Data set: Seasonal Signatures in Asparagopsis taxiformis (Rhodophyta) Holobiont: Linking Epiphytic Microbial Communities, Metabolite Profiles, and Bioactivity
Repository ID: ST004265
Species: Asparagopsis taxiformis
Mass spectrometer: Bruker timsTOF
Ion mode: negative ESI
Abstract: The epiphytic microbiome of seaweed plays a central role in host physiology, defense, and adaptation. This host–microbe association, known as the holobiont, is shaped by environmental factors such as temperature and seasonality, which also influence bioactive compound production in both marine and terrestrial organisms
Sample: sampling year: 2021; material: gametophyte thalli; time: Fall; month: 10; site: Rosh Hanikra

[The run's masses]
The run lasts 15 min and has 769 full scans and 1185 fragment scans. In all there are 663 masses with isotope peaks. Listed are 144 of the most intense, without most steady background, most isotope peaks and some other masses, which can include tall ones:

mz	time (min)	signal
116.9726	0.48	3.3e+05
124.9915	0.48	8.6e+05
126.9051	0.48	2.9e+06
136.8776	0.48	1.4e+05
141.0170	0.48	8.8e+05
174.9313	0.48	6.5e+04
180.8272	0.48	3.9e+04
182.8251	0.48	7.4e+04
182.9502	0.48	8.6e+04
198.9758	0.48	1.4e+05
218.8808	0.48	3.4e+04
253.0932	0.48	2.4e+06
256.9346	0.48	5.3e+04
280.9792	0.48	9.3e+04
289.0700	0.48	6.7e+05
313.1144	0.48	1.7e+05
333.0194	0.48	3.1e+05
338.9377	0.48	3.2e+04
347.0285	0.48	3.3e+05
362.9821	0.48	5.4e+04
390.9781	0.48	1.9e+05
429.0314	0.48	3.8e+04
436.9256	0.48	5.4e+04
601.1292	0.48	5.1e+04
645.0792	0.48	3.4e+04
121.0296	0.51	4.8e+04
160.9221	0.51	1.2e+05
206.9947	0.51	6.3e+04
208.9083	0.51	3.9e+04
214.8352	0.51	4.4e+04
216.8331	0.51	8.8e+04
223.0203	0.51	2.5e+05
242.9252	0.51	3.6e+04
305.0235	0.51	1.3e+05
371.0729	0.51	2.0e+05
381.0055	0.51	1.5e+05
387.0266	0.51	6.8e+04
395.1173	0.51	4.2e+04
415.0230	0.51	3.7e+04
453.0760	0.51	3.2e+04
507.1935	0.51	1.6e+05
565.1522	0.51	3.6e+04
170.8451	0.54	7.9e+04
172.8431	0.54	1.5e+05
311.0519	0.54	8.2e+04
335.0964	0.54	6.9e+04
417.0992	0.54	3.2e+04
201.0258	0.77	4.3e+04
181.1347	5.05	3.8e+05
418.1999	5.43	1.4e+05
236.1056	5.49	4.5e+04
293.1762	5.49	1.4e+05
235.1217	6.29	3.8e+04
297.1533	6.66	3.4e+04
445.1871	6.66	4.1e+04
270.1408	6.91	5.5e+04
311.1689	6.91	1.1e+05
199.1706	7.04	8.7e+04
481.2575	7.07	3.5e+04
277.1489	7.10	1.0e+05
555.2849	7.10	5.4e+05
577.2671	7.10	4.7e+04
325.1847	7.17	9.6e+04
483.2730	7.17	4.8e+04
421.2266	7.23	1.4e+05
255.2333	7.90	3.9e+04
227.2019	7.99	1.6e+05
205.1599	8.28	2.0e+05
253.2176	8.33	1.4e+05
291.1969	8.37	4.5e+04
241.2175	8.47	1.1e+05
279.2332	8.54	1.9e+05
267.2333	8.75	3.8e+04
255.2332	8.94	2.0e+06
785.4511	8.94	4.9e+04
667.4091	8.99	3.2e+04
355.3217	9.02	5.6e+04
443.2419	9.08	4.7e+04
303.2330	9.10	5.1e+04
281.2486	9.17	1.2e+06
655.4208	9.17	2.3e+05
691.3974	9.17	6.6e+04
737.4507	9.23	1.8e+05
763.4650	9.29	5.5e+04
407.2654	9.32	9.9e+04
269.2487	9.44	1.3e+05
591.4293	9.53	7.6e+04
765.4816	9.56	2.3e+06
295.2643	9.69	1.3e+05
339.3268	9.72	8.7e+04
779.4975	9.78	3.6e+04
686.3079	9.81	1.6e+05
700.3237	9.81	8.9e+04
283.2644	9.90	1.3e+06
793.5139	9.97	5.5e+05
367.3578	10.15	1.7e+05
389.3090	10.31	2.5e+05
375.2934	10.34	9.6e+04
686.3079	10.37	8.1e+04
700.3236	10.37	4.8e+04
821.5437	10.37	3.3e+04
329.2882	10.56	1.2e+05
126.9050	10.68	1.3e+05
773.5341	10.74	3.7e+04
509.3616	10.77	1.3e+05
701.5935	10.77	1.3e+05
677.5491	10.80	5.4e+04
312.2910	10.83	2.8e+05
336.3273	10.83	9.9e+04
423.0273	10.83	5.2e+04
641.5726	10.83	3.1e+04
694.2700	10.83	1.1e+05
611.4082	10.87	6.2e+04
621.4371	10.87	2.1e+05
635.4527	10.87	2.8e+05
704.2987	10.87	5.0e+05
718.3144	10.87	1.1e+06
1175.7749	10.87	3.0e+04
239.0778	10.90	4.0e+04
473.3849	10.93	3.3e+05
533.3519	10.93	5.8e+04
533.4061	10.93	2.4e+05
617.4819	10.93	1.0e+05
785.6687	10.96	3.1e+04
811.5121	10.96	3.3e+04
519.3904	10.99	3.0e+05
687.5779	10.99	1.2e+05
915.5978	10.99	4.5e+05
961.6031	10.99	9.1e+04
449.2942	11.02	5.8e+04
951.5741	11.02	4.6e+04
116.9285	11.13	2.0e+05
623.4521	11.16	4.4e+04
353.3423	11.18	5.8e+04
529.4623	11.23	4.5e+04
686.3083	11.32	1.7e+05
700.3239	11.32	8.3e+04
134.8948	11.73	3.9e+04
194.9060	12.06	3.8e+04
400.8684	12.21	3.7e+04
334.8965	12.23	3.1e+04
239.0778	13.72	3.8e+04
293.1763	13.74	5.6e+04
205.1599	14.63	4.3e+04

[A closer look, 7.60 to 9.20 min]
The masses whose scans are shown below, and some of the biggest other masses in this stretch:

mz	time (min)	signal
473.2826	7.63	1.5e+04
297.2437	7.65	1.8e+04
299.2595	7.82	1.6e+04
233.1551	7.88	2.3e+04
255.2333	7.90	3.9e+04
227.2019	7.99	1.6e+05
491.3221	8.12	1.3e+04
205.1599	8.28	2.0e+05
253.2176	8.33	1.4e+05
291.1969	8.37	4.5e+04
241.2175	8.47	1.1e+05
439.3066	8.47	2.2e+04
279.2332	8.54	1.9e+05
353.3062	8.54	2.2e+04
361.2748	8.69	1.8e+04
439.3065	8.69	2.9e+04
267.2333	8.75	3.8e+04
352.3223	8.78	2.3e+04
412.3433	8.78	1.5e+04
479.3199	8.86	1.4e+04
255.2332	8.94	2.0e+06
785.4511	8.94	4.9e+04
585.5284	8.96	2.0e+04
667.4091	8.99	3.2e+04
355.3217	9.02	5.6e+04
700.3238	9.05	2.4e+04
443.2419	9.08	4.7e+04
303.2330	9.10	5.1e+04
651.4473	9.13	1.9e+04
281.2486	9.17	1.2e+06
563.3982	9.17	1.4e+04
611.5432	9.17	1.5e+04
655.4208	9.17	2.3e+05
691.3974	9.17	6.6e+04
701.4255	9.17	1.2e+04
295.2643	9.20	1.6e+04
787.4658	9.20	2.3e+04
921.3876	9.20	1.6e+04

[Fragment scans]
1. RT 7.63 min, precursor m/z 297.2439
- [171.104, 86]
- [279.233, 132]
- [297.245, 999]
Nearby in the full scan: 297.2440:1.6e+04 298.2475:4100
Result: Ion C18H33O3-, likely [M-H]- of C18H34O3; structure open. Class: Fatty Acyls.
Peak assignments: 297.245 = C18H33O3- (precursor) | 279.233 = C18H31O2- loss of H2O

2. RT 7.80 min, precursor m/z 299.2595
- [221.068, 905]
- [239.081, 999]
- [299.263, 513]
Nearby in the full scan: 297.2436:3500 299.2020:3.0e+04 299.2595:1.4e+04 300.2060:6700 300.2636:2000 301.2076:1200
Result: Tentative composition C18H35O3-. The spectrum may be mixed.

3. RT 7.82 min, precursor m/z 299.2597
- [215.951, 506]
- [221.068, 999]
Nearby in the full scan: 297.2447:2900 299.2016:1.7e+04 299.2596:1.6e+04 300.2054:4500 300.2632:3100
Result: The ion is C18H35O3-. This scan alone may not settle the call. The spectrum may be mixed.

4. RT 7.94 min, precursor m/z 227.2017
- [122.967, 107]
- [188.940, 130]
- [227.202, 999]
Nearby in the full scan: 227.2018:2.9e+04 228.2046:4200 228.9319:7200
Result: Tentative composition C14H27O2-.

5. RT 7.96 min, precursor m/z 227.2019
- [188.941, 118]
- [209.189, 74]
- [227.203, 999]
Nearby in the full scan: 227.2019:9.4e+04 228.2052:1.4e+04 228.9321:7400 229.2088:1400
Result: The ion is C14H27O2-. This scan alone may not settle the call.

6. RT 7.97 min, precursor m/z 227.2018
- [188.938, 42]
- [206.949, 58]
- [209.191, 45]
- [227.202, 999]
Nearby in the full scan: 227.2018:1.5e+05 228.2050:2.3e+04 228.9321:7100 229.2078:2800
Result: The ion is C14H27O2-. This scan alone may not settle the call.

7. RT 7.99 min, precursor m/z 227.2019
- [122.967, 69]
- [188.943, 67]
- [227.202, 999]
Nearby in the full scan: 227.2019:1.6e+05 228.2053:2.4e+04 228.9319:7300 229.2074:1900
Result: Tentative composition C14H27O2-.

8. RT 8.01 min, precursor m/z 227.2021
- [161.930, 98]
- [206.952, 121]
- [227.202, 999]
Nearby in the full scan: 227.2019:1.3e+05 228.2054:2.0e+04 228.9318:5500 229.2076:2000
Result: The ion is C14H27O2-. This scan alone may not settle the call.

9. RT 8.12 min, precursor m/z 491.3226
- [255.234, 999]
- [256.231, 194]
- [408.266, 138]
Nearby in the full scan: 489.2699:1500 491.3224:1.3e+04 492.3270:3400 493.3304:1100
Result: Ion C25H47O9-, likely [M-H]- of C25H48O9; structure open.
Peak assignments: 255.234 = C16H31O2-

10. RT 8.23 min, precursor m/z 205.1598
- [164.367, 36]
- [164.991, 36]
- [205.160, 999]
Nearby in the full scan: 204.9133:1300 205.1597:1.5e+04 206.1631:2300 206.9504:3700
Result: The ion is C14H21O-. This scan alone may not settle the call.

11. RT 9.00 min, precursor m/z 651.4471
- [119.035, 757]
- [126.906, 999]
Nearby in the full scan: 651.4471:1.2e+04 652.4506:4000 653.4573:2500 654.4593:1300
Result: Tentative composition C37H63O9-. This scan alone may not settle the call. Some main peaks are unassigned, so the spectrum may be mixed.

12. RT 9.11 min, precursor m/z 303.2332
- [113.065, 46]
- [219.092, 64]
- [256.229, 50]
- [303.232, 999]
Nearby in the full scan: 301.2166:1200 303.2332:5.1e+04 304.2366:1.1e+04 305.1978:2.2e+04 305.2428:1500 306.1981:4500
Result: Tentative composition C20H31O2-.

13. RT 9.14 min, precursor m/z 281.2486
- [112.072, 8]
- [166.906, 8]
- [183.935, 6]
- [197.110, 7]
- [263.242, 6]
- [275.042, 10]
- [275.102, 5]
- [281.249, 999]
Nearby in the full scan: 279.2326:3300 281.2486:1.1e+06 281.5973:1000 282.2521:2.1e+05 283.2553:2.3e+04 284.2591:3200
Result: Tentative composition C18H33O2-.

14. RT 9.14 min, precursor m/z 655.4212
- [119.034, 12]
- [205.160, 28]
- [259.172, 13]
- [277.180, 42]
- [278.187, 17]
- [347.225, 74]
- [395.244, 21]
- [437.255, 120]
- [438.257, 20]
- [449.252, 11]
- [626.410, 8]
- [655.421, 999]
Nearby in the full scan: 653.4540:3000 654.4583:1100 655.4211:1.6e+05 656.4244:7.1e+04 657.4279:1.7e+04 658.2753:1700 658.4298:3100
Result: Ion C39H59O8-, likely [M-H]- of C39H60O8; structure open.
Peak assignments: 655.421 = C39H59O8- (precursor) | 437.255 = C24H37O7- | 395.244 = C22H35O6- | 205.160 = C14H21O- | 119.034 = C4H7O4-
Candidates for C39H60O8 [M-H]-, with the chance of each: CC(C)(C)c1cc(CCC(=O)OCC(CO)(CO)COC(=O)CCc2cc(C(C)(C)C)c(O)c(C(C)(C)C)c2)cc(C(C)(C)C)c1O 0.60 | none of these 0.40

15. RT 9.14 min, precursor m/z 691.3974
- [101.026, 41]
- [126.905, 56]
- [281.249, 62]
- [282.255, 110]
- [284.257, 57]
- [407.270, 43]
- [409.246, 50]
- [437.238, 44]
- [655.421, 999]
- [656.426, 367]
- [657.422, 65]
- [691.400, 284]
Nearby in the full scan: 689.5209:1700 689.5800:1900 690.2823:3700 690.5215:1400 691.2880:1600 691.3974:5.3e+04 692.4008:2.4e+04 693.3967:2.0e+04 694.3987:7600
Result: Appears at about the same time as scan 14, and the two masses fit one molecule, C39H60O8, as [M-H]- there and [M+Cl]- here. Tentatively CC(C)(C)c1cc(CCC(=O)OCC(CO)(CO)COC(=O)CCc2cc(C(C)(C)C)c(O)c(C(C)(C)C)c2)cc(C(C)(C)C)c1O (C39H60O8, [M+Cl]-). Another ion of the same compound would help confirm this.
Peak assignments: 691.400 = C39H60ClO8- (precursor) | 655.421 = C39H59O8- loss of HCl | 281.249 = C18H33O2-

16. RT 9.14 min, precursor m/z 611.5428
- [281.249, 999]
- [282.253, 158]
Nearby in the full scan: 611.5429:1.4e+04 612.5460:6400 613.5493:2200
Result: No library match. Ranked ion formulas (unconfirmed): C41H71O3- 0.47.

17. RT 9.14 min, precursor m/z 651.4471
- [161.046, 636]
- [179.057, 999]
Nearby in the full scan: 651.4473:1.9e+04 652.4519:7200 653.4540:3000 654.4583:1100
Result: Tentative composition C37H63O9-. This scan alone may not settle the call.
Peak assignments: 179.057 = C6H11O6- | 161.046 = C6H9O5-

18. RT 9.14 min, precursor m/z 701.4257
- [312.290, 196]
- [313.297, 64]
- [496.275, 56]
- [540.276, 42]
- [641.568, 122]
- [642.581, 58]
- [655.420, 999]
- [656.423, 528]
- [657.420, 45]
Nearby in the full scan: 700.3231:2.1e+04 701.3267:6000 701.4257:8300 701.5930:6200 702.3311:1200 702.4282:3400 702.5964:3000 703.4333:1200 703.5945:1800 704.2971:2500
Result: Comes out with scan 15, and the two masses fit one molecule, C39H60O8, as [M+Cl]- there and [M+HCOO]- here. That would make the ion C40H61O10-.
Peak assignments: 655.420 = C39H59O8- loss of CH2O2

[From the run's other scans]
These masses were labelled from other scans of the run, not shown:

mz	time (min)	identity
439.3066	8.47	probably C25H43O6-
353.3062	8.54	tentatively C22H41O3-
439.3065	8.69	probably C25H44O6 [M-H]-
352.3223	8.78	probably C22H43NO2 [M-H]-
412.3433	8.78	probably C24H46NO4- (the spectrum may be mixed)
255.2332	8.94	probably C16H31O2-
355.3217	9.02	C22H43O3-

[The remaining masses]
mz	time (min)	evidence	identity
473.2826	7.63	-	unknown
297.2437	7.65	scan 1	probably C18H34O3 [M-H]-
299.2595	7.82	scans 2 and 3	tentatively C18H35O3- (the spectrum may be mixed)
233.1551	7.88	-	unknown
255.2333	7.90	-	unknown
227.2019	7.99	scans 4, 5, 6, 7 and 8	tentatively C14H27O2-
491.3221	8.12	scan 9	probably C25H48O9 [M-H]-
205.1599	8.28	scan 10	probably C14H21O-
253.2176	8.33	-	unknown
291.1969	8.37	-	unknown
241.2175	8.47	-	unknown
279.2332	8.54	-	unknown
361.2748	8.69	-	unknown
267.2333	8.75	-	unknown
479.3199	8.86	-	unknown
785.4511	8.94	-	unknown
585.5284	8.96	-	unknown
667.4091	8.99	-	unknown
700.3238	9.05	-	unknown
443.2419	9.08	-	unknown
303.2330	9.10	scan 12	tentatively C20H31O2-
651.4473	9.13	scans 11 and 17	tentatively C37H63O9- (the spectrum may be mixed)
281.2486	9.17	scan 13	tentatively C18H33O2-
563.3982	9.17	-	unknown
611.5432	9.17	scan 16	unknown
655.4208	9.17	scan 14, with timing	probably [M-H]- of the molecule that gives 691.3974 (C39H60O8), usually a lab contaminant
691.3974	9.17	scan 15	tentatively CC(C)(C)c1cc(CCC(=O)OCC(CO)(CO)COC(=O)CCc2cc(C(C)(C)C)c(O)c(C(C)(C)C)c2)cc(C(C)(C)C)c1O, C39H60O8 [M+Cl]-, usually a lab contaminant
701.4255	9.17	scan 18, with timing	probably [M+HCOO]- of the molecule that gives 691.3974 (C39H60O8), usually a lab contaminant
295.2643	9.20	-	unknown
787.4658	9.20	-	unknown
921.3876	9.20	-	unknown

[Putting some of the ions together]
- At 9.17 min, 3 masses probably come from one molecule, tentatively CC(C)(C)c1cc(CCC(=O)OCC(CO)(CO)COC(=O)CCc2cc(C(C)(C)C)c(O)c(C(C)(C)C)c2)cc(C(C)(C)C)c1O (C39H60O8), usually a lab contaminant: 691.3974 [M+Cl]-, 655.4208 [M-H]- and 701.4255 [M+HCOO]-.